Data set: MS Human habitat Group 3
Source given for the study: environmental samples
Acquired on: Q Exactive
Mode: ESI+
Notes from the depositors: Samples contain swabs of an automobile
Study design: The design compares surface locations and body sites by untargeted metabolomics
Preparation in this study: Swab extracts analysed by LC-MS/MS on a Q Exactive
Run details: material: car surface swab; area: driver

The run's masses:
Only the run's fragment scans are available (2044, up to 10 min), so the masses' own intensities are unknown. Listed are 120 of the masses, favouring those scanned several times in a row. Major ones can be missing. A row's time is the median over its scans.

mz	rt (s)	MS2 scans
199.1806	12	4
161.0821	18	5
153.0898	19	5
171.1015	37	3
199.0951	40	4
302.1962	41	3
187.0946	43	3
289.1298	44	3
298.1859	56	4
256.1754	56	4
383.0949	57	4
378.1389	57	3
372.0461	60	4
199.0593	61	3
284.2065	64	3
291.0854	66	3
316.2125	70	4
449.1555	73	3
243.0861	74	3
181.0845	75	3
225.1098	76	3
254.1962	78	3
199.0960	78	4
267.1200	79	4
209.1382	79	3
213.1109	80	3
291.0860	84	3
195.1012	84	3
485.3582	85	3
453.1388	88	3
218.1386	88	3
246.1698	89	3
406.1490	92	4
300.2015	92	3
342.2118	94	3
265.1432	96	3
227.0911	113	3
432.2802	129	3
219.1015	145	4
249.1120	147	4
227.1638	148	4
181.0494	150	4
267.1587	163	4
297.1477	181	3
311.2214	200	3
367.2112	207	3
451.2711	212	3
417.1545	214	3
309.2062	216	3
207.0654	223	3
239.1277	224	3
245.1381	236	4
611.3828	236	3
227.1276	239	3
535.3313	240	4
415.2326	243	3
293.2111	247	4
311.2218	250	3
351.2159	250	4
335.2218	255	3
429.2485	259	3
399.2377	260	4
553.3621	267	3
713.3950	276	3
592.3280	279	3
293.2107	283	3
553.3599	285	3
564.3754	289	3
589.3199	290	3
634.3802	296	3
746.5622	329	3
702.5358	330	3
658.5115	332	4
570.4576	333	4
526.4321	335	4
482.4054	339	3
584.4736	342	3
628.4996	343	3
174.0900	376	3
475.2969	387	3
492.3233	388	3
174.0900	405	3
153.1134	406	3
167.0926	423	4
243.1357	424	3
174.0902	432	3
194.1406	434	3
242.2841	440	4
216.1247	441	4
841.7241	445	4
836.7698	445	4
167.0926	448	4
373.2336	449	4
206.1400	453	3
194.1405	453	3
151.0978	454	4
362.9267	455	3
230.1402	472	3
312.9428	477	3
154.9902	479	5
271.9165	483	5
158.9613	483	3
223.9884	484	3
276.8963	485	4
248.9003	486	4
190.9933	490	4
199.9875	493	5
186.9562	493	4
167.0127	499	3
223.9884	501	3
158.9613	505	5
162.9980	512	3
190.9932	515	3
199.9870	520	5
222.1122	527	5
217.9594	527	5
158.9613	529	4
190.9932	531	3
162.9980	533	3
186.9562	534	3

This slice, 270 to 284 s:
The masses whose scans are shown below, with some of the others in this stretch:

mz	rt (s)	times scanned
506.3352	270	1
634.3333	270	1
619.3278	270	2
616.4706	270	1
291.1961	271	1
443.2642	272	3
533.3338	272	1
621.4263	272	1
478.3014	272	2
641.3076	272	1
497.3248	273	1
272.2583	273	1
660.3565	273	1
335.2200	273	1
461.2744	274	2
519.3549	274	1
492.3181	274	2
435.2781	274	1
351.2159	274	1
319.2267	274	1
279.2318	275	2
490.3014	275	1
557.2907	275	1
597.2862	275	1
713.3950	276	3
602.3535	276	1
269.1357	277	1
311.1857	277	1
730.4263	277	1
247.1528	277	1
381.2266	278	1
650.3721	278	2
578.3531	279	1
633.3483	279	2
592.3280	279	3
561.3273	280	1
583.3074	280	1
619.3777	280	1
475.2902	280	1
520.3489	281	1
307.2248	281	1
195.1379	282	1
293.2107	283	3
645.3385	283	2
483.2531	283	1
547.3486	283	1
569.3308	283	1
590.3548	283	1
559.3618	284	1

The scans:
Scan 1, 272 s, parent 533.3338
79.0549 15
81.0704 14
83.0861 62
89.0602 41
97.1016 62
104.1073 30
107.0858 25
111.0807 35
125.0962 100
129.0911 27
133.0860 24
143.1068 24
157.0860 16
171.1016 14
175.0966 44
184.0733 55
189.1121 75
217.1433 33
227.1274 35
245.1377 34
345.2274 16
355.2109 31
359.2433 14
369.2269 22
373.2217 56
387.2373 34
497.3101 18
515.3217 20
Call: Formula candidates: C26H50N2O7P+ 0.10. Small ions: 143.1068 C8H15O2+, 125.0962 C8H13O+, 111.0807 C7H11O+, 107.0858 C8H11+, 104.1073 C5H14NO+, 97.1016 C7H13+, 89.0602 C4H9O2+, 83.0861 C6H11+, 81.0704 C6H9+, 79.0549 C6H7+. Commonly read as 104.1073 (choline), 89.0602 (polyethylene glycol unit), though other structures fit.

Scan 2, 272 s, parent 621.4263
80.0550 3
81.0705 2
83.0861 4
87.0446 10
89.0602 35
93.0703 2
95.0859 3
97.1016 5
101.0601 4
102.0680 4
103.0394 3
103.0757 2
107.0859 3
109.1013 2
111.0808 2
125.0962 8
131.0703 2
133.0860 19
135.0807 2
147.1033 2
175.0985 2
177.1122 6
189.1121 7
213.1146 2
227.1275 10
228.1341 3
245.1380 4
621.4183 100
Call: Small ions: 135.0807 C9H11O+, 125.0962 C8H13O+, 111.0808 C7H11O+, 109.1013 C8H13+, 107.0859 C8H11+, 103.0757 C5H11O2+, 103.0394 C4H7O3+, 101.0601 C5H9O2+, 97.1016 C7H13+, 95.0859 C7H11+, 93.0703 C7H9+, 89.0602 C4H9O2+, 87.0446 C4H7O2+, 83.0861 C6H11+, 81.0705 C6H9+. Commonly read as 89.0602 (polyethylene glycol unit), though other structures fit.

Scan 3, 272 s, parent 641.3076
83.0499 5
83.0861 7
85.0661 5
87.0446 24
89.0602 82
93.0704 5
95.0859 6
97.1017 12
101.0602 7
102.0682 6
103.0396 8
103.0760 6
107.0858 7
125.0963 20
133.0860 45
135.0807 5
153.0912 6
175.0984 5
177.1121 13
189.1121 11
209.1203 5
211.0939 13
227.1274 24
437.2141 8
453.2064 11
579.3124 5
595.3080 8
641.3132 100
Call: Formula candidates: C37H46NaO8+ 0.21. Small ions: 135.0807 C9H11O+, 125.0963 C8H13O+, 107.0858 C8H11+, 103.0760 C5H11O2+, 103.0396 C4H7O3+, 101.0602 C5H9O2+, 97.1017 C7H13+, 95.0859 C7H11+, 93.0704 C7H9+, 89.0602 C4H9O2+, 87.0446 C4H7O2+, 83.0861 C6H11+, 83.0499 C5H7O+. Commonly read as 89.0602 (polyethylene glycol unit), though other structures fit.

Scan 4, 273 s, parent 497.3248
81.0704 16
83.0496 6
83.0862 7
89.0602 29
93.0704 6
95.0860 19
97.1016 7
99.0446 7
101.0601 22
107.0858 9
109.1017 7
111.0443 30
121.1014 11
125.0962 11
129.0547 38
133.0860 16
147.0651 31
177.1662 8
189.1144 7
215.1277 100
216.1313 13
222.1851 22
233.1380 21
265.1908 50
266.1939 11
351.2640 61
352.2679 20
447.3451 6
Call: Small ions: 121.1014 C9H13+, 111.0443 C6H7O2+, 109.1017 C8H13+, 107.0858 C8H11+, 101.0601 C5H9O2+, 99.0446 C5H7O2+, 97.1016 C7H13+, 95.0860 C7H11+, 93.0704 C7H9+, 89.0602 C4H9O2+, 83.0862 C6H11+, 83.0496 C5H7O+, 81.0704 C6H9+. Commonly read as 89.0602 (polyethylene glycol unit), though other structures fit.

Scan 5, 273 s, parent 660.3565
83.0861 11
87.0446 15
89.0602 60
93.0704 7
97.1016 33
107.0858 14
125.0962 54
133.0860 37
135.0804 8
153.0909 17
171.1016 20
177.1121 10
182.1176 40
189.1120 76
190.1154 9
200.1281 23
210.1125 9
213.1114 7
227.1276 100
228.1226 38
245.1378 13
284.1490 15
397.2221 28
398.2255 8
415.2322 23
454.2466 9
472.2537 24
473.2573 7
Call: Ion C32H54NO13+, likely [M+H]+ of C32H53NO13; structure open. (p = 0.80).
Fragment ions: m/z 83.0861 C6H11+; m/z 87.0446 C4H7O2+; m/z 89.0602 C4H9O2+; m/z 93.0704 C7H9+; m/z 97.1016 C7H13+; m/z 107.0858 C8H11+; m/z 125.0962 C8H13O+; m/z 135.0804 C9H11O+; m/z 153.0909 C9H13O2+; m/z 171.1016 C9H15O3+; m/z 177.1121 C8H17O4+; m/z 182.1176 C10H16NO2+; m/z 189.1120 C9H17O4+; m/z 200.1281 C10H18NO3+; m/z 210.1125 C11H16NO3+; m/z 213.1114 C11H17O4+; m/z 227.1276 C12H19O4+; m/z 228.1226 C11H18NO4+; m/z 245.1378 C12H21O5+; m/z 284.1490 C14H22NO5+; m/z 397.2221 C21H33O7+; m/z 415.2322 C21H35O8+; m/z 472.2537 C23H38NO9+

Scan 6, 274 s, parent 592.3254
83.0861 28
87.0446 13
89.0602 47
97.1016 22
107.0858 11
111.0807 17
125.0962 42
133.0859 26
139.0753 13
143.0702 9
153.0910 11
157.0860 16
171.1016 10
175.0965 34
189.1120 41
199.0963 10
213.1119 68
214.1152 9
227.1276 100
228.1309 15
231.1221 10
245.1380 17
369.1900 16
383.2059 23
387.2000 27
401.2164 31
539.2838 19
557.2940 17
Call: Small ions: 111.0807 C7H11O+, 107.0858 C8H11+, 97.1016 C7H13+, 89.0602 C4H9O2+, 87.0446 C4H7O2+, 83.0861 C6H11+. Commonly read as 89.0602 (polyethylene glycol unit), though other structures fit.

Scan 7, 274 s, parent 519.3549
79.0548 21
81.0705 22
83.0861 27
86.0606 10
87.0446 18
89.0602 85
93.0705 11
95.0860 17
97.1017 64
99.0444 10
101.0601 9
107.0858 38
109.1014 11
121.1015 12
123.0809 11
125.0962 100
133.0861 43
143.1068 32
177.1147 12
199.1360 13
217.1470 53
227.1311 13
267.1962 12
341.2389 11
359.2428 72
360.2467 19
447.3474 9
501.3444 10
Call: Tentative composition C27H51O9+.
Fragment ions: m/z 79.0548 C6H7+; m/z 81.0705 C6H9+; m/z 83.0861 C6H11+; m/z 87.0446 C4H7O2+; m/z 89.0602 C4H9O2+; m/z 93.0705 C7H9+; m/z 95.0860 C7H11+; m/z 97.1017 C7H13+; m/z 99.0444 C5H7O2+; m/z 101.0601 C5H9O2+; m/z 107.0858 C8H11+; m/z 109.1014 C8H13+; m/z 121.1015 C9H13+; m/z 123.0809 C8H11O+; m/z 125.0962 C8H13O+; m/z 143.1068 C8H15O2+; m/z 267.1962 C16H27O3+; m/z 359.2428 C19H35O6+; m/z 501.3444 C27H49O8+ (loss of H2O)

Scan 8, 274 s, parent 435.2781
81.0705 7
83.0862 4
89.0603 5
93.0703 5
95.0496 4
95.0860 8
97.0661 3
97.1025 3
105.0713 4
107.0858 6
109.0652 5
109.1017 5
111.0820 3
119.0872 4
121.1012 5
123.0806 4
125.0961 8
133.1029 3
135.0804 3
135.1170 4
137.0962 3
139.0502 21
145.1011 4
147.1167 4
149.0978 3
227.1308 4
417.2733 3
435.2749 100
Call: Small ions: 147.1167 C11H15+, 145.1011 C11H13+, 139.0502 C6H7N2O2+, 135.1170 C10H15+, 121.1012 C9H13+, 109.1017 C8H13+, 109.0652 C7H9O+, 107.0858 C8H11+, 95.0860 C7H11+, 95.0496 C6H7O+, 93.0703 C7H9+, 89.0603 C4H9O2+, 83.0862 C6H11+, 81.0705 C6H9+. Commonly read as 89.0603 (polyethylene glycol unit), though other structures fit.

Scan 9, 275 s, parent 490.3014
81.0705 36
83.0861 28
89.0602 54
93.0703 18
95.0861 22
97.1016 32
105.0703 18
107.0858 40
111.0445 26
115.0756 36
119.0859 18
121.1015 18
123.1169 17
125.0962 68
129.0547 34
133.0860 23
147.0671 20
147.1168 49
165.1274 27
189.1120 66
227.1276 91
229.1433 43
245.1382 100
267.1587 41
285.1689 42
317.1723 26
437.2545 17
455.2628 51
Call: Tentative composition C24H44NO9+. (p = 0.65).
Fragment ions: m/z 81.0705 C6H9+; m/z 83.0861 C6H11+; m/z 89.0602 C4H9O2+; m/z 93.0703 C7H9+; m/z 95.0861 C7H11+; m/z 97.1016 C7H13+; m/z 105.0703 C8H9+; m/z 107.0858 C8H11+; m/z 111.0445 C6H7O2+; m/z 115.0756 C6H11O2+; m/z 119.0859 C9H11+; m/z 121.1015 C9H13+; m/z 123.1169 C9H15+; m/z 125.0962 C8H13O+; m/z 129.0547 C6H9O3+; m/z 147.1168 C11H15+; m/z 165.1274 C11H17O+; m/z 189.1120 C9H17O4+; m/z 227.1276 C12H19O4+; m/z 229.1433 C12H21O4+; m/z 245.1382 C12H21O5+; m/z 267.1587 C15H23O4+; m/z 285.1689 C15H25O5+; m/z 437.2545 C24H37O7+ (loss of 2 H2O + NH3); m/z 455.2628 C24H39O8+ (loss of H2O + NH3)

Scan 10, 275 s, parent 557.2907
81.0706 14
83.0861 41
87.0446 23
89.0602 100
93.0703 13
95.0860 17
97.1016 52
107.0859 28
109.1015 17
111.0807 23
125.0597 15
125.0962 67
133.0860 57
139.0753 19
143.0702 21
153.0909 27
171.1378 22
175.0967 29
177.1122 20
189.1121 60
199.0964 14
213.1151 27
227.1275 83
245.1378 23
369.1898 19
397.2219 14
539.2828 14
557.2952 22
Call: Mass differences fit H2O to 539.2828. Small ions: 125.0962 C8H13O+, 111.0807 C7H11O+, 109.1015 C8H13+, 107.0859 C8H11+, 97.1016 C7H13+, 95.0860 C7H11+, 93.0703 C7H9+, 89.0602 C4H9O2+, 87.0446 C4H7O2+, 83.0861 C6H11+, 81.0706 C6H9+. Commonly read as 89.0602 (polyethylene glycol unit), though other structures fit.

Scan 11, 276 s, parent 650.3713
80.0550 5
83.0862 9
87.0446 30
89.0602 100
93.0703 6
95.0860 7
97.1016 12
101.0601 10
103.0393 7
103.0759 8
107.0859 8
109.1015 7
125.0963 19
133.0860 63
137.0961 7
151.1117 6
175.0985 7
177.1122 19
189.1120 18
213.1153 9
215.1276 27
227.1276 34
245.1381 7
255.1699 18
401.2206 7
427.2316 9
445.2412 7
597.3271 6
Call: Tentative composition C31H56NO13+. A better scan would help confirm this. (p = 0.58).
Fragment ions: m/z 83.0862 C6H11+; m/z 87.0446 C4H7O2+; m/z 89.0602 C4H9O2+; m/z 93.0703 C7H9+; m/z 95.0860 C7H11+; m/z 97.1016 C7H13+; m/z 101.0601 C5H9O2+; m/z 103.0393 C4H7O3+; m/z 103.0759 C5H11O2+; m/z 107.0859 C8H11+; m/z 109.1015 C8H13+; m/z 125.0963 C8H13O+; m/z 137.0961 C9H13O+; m/z 151.1117 C10H15O+; m/z 177.1122 C8H17O4+; m/z 189.1120 C9H17O4+; m/z 215.1276 C11H19O4+; m/z 227.1276 C12H19O4+; m/z 245.1381 C12H21O5+; m/z 427.2316 C22H35O8+; m/z 445.2412 C22H37O9+; m/z 597.3271 C31H49O11+ (loss of 2 H2O + NH3)

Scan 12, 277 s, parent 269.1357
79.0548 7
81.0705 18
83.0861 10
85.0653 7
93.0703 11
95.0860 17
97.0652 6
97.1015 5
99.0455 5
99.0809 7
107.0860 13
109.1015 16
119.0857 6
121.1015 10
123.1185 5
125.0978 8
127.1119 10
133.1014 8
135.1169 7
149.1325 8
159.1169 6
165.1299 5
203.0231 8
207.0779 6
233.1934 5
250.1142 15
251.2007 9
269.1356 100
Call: Tentative composition C12H22NaO5+. (p = 0.56).
Fragment ions: m/z 79.0548 C6H7+; m/z 81.0705 C6H9+; m/z 83.0861 C6H11+; m/z 85.0653 C5H9O+; m/z 93.0703 C7H9+; m/z 95.0860 C7H11+; m/z 97.0652 C6H9O+; m/z 97.1015 C7H13+; m/z 99.0809 C6H11O+; m/z 107.0860 C8H11+; m/z 109.1015 C8H13+; m/z 119.0857 C9H11+; m/z 121.1015 C9H13+; m/z 127.1119 C8H15O+; m/z 135.1169 C10H15+; m/z 149.1325 C11H17+; m/z 269.1356 C12H22NaO5+ precursor

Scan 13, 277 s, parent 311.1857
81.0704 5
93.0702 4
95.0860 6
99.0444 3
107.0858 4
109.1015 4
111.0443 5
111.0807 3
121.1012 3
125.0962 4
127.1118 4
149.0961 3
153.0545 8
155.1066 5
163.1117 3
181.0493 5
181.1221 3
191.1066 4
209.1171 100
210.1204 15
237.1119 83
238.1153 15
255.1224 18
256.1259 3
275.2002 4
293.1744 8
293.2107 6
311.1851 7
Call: Ion C17H27O5+, likely [M+H]+ of C17H26O5; structure open. (p = 0.89).
Fragment ions: m/z 81.0704 C6H9+; m/z 95.0860 C7H11+; m/z 109.1015 C8H13+; m/z 111.0443 C6H7O2+; m/z 127.1118 C8H15O+; m/z 153.0545 C8H9O3+; m/z 155.1066 C9H15O2+; m/z 181.0493 C9H9O4+; m/z 191.1066 C12H15O2+; m/z 209.1171 C12H17O3+; m/z 237.1119 C13H17O4+ (loss of C4H10O); m/z 255.1224 C13H19O5+ (loss of C4H8); m/z 293.1744 C17H25O4+ (loss of H2O); m/z 311.1851 C17H27O5+ precursor

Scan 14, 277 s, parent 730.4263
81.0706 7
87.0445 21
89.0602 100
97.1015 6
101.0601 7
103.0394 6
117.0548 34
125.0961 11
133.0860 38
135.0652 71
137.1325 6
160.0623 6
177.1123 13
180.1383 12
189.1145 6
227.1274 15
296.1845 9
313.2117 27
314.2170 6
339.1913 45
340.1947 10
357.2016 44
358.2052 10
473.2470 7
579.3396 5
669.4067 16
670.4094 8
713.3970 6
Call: Formula candidates: C39H60N3O10+ 0.28. Small ions: 137.1325 C10H17+, 117.0548 C5H9O3+, 103.0394 C4H7O3+, 101.0601 C5H9O2+, 97.1015 C7H13+, 89.0602 C4H9O2+, 87.0445 C4H7O2+, 81.0706 C6H9+. Commonly read as 89.0602 (polyethylene glycol unit), though other structures fit.

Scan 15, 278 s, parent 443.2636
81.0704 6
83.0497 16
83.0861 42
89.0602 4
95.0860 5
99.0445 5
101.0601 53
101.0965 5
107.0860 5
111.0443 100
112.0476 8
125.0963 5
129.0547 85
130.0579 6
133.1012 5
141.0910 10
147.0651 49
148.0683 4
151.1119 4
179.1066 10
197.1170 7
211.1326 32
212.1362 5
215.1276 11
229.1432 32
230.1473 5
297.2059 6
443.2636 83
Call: Ion C23H39O8+, likely [M+H]+ of C23H38O8; structure open. (p = 0.86).
Chance of each structure for C23H38O8 [M+H]+: 15% CC1(C)COC(=O)CCCCC(=O)OCCCCCCOC(=O)CCCCC(=O)OC1; 11% CC1(C)CCOC(=O)CCCCC(=O)OCC(C)(C)COC(=O)CCCCC(=O)OC1 (in silico); 74% something else
Fragment ions: m/z 81.0704 C6H9+; m/z 83.0497 C5H7O+; m/z 83.0861 C6H11+; m/z 89.0602 C4H9O2+; m/z 95.0860 C7H11+; m/z 99.0445 C5H7O2+; m/z 101.0601 C5H9O2+; m/z 101.0965 C6H13O+; m/z 107.0860 C8H11+; m/z 111.0443 C6H7O2+; m/z 125.0963 C8H13O+; m/z 129.0547 C6H9O3+; m/z 141.0910 C8H13O2+; m/z 147.0651 C6H11O4+; m/z 151.1119 C10H15O+; m/z 179.1066 C11H15O2+; m/z 197.1170 C11H17O3+; m/z 211.1326 C12H19O3+; m/z 215.1276 C11H19O4+; m/z 229.1432 C12H21O4+; m/z 297.2059 C17H29O4+; m/z 443.2636 C23H39O8+ precursor

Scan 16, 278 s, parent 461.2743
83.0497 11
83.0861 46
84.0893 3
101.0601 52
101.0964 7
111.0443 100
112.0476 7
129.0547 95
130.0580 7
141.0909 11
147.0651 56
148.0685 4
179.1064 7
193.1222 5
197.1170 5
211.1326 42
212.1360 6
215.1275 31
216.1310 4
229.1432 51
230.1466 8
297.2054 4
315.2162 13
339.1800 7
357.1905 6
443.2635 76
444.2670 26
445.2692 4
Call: Ion C23H41O9+, likely [M+H]+ of C23H40O9; structure open. (p = 0.86).
Fragment ions: m/z 83.0497 C5H7O+; m/z 83.0861 C6H11+; m/z 101.0601 C5H9O2+; m/z 101.0964 C6H13O+; m/z 111.0443 C6H7O2+; m/z 129.0547 C6H9O3+; m/z 141.0909 C8H13O2+; m/z 147.0651 C6H11O4+; m/z 179.1064 C11H15O2+; m/z 193.1222 C12H17O2+; m/z 197.1170 C11H17O3+; m/z 211.1326 C12H19O3+; m/z 215.1275 C11H19O4+; m/z 229.1432 C12H21O4+; m/z 297.2054 C17H29O4+; m/z 315.2162 C17H31O5+; m/z 357.1905 C18H29O7+; m/z 443.2635 C23H39O8+ (loss of H2O)

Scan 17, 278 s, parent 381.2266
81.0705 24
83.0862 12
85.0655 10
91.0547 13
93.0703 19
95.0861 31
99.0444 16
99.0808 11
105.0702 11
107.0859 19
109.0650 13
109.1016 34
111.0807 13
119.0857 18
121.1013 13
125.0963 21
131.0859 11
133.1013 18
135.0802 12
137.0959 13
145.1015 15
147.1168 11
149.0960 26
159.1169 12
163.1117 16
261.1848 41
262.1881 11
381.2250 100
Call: Tentative composition C21H33O6+. (p = 0.65).
Fragment ions: m/z 81.0705 C6H9+; m/z 83.0862 C6H11+; m/z 85.0655 C5H9O+; m/z 91.0547 C7H7+; m/z 93.0703 C7H9+; m/z 95.0861 C7H11+; m/z 99.0444 C5H7O2+; m/z 99.0808 C6H11O+; m/z 105.0702 C8H9+; m/z 107.0859 C8H11+; m/z 109.0650 C7H9O+; m/z 109.1016 C8H13+; m/z 111.0807 C7H11O+; m/z 119.0857 C9H11+; m/z 121.1013 C9H13+; m/z 125.0963 C8H13O+; m/z 131.0859 C10H11+; m/z 135.0802 C9H11O+; m/z 137.0959 C9H13O+; m/z 145.1015 C11H13+; m/z 147.1168 C11H15+; m/z 149.0960 C10H13O+; m/z 159.1169 C12H15+; m/z 163.1117 C11H15O+; m/z 261.1848 C17H25O2+; m/z 381.2250 C21H33O6+ precursor

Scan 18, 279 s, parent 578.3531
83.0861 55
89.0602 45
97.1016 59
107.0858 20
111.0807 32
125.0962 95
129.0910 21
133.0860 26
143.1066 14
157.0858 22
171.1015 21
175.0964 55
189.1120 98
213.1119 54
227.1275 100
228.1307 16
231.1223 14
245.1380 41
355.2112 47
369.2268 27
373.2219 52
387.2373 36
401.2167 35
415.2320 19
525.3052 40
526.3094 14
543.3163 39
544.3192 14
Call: Tentative composition C28H52NO11+.
Fragment ions: m/z 83.0861 C6H11+; m/z 89.0602 C4H9O2+; m/z 97.1016 C7H13+; m/z 107.0858 C8H11+; m/z 111.0807 C7H11O+; m/z 125.0962 C8H13O+; m/z 129.0910 C7H13O2+; m/z 143.1066 C8H15O2+; m/z 157.0858 C8H13O3+; m/z 171.1015 C9H15O3+; m/z 175.0964 C8H15O4+; m/z 189.1120 C9H17O4+; m/z 213.1119 C11H17O4+; m/z 227.1275 C12H19O4+; m/z 231.1223 C11H19O5+; m/z 245.1380 C12H21O5+; m/z 355.2112 C19H31O6+; m/z 369.2268 C20H33O6+; m/z 373.2219 C19H33O7+; m/z 387.2373 C20H35O7+; m/z 401.2167 C20H33O8+; m/z 415.2320 C21H35O8+; m/z 525.3052 C28H45O9+ (loss of 2 H2O + NH3); m/z 543.3163 C28H47O10+ (loss of H2O + NH3)

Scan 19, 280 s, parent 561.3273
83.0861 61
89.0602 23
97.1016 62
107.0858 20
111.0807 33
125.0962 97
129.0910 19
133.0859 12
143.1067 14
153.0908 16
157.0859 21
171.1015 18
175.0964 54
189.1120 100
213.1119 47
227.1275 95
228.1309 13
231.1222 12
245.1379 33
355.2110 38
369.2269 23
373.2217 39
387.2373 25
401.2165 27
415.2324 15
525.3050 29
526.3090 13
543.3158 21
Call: Tentative composition C28H49O11+.
Fragment ions: m/z 83.0861 C6H11+; m/z 89.0602 C4H9O2+; m/z 97.1016 C7H13+; m/z 107.0858 C8H11+; m/z 111.0807 C7H11O+; m/z 125.0962 C8H13O+; m/z 129.0910 C7H13O2+; m/z 143.1067 C8H15O2+; m/z 153.0908 C9H13O2+; m/z 157.0859 C8H13O3+; m/z 171.1015 C9H15O3+; m/z 175.0964 C8H15O4+; m/z 189.1120 C9H17O4+; m/z 213.1119 C11H17O4+; m/z 227.1275 C12H19O4+; m/z 231.1222 C11H19O5+; m/z 245.1379 C12H21O5+; m/z 355.2110 C19H31O6+; m/z 369.2269 C20H33O6+; m/z 373.2217 C19H33O7+; m/z 387.2373 C20H35O7+; m/z 401.2165 C20H33O8+; m/z 415.2324 C21H35O8+; m/z 525.3050 C28H45O9+ (loss of 2 H2O); m/z 543.3158 C28H47O10+ (loss of H2O)

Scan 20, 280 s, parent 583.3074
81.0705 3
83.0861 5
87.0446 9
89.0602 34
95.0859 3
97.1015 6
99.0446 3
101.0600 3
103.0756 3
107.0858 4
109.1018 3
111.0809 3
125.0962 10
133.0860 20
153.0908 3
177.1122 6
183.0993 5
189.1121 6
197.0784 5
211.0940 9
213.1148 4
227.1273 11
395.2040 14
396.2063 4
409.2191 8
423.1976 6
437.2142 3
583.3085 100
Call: Small ions: 111.0809 C7H11O+, 109.1018 C8H13+, 107.0858 C8H11+, 103.0756 C5H11O2+, 101.0600 C5H9O2+, 99.0446 C5H7O2+, 97.1015 C7H13+, 95.0859 C7H11+, 89.0602 C4H9O2+, 87.0446 C4H7O2+, 83.0861 C6H11+, 81.0705 C6H9+. Commonly read as 89.0602 (polyethylene glycol unit), though other structures fit.

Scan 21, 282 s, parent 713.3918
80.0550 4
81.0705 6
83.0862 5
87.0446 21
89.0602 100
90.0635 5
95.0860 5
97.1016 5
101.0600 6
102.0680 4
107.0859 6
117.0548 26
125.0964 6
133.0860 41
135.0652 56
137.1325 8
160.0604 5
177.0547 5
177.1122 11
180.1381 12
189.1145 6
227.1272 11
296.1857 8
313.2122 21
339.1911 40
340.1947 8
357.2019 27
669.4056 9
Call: Small ions: 137.1325 C10H17+, 125.0964 C8H13O+, 117.0548 C5H9O3+, 107.0859 C8H11+, 101.0600 C5H9O2+, 95.0860 C7H11+, 89.0602 C4H9O2+, 87.0446 C4H7O2+, 81.0705 C6H9+. Commonly read as 89.0602 (polyethylene glycol unit), though other structures fit.

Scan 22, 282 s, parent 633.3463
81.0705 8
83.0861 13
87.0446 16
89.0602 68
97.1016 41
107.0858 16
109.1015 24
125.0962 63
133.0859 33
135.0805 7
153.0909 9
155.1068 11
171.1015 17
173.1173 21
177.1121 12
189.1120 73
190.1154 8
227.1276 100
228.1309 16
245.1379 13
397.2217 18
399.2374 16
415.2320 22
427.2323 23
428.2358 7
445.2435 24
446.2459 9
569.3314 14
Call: Tentative composition C31H53O13+. Another ion of the same compound would help confirm this. (p = 0.65).
Fragment ions: m/z 81.0705 C6H9+; m/z 83.0861 C6H11+; m/z 87.0446 C4H7O2+; m/z 89.0602 C4H9O2+; m/z 97.1016 C7H13+; m/z 107.0858 C8H11+; m/z 109.1015 C8H13+; m/z 125.0962 C8H13O+; m/z 135.0805 C9H11O+; m/z 153.0909 C9H13O2+; m/z 155.1068 C9H15O2+; m/z 171.1015 C9H15O3+; m/z 173.1173 C9H17O3+; m/z 177.1121 C8H17O4+; m/z 189.1120 C9H17O4+; m/z 227.1276 C12H19O4+; m/z 245.1379 C12H21O5+; m/z 397.2217 C21H33O7+; m/z 399.2374 C21H35O7+; m/z 415.2320 C21H35O8+; m/z 427.2323 C22H35O8+; m/z 445.2435 C22H37O9+; m/z 569.3314 C30H49O10+ (loss of CH2O2 + H2O)

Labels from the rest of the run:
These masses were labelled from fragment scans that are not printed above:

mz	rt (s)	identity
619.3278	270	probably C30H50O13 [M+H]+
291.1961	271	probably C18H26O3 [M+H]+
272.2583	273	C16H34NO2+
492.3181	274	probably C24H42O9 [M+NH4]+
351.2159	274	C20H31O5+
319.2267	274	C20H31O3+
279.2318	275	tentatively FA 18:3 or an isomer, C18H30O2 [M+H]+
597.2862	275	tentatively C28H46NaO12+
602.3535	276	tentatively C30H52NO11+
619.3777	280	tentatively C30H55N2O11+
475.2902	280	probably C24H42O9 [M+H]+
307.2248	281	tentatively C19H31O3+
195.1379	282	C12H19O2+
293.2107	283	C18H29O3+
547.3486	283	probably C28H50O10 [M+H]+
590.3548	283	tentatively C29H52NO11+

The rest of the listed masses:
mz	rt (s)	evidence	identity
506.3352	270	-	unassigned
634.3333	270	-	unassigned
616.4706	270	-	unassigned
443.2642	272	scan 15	probably C23H38O8 [M+H]+
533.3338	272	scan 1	unassigned
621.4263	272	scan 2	unassigned
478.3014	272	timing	probably [M+NH4]+ of the molecule that gives 461.2744 (C23H40O9)
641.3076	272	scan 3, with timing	probably [M+Na]+ of the molecule that gives 619.3278 (C30H50O13)
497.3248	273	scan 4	unassigned
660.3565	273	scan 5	probably C32H53NO13 [M+H]+
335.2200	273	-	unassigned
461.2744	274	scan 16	probably C23H40O9 [M+H]+
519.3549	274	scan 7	tentatively C27H51O9+
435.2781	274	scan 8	unassigned
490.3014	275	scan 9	tentatively C24H44NO9+
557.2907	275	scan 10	unassigned
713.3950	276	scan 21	unassigned
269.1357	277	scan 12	tentatively C12H22NaO5+
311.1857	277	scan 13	probably C17H26O5 [M+H]+
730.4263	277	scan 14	unassigned
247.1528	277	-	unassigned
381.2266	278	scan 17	tentatively C21H33O6+
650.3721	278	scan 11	tentatively C31H56NO13+
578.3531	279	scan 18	tentatively C28H52NO11+
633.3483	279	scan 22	tentatively C31H53O13+
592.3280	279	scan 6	unassigned
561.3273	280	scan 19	tentatively C28H49O11+
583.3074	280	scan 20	unassigned
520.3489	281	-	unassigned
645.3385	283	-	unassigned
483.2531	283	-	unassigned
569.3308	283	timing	probably [M+Na]+ of the molecule that gives 547.3486 (C28H50O10)
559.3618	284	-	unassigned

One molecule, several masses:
- At 270 s, 2 masses probably come from one molecule, C30H50O13: 619.3278 [M+H]+ and 641.3076 [M+Na]+.
- At 274 s, 2 masses probably come from one molecule, C23H40O9: 461.2744 [M+H]+ and 478.3014 [M+NH4]+.
- At 283 s, 2 masses probably come from one molecule, C28H50O10: 547.3486 [M+H]+ and 569.3308 [M+Na]+.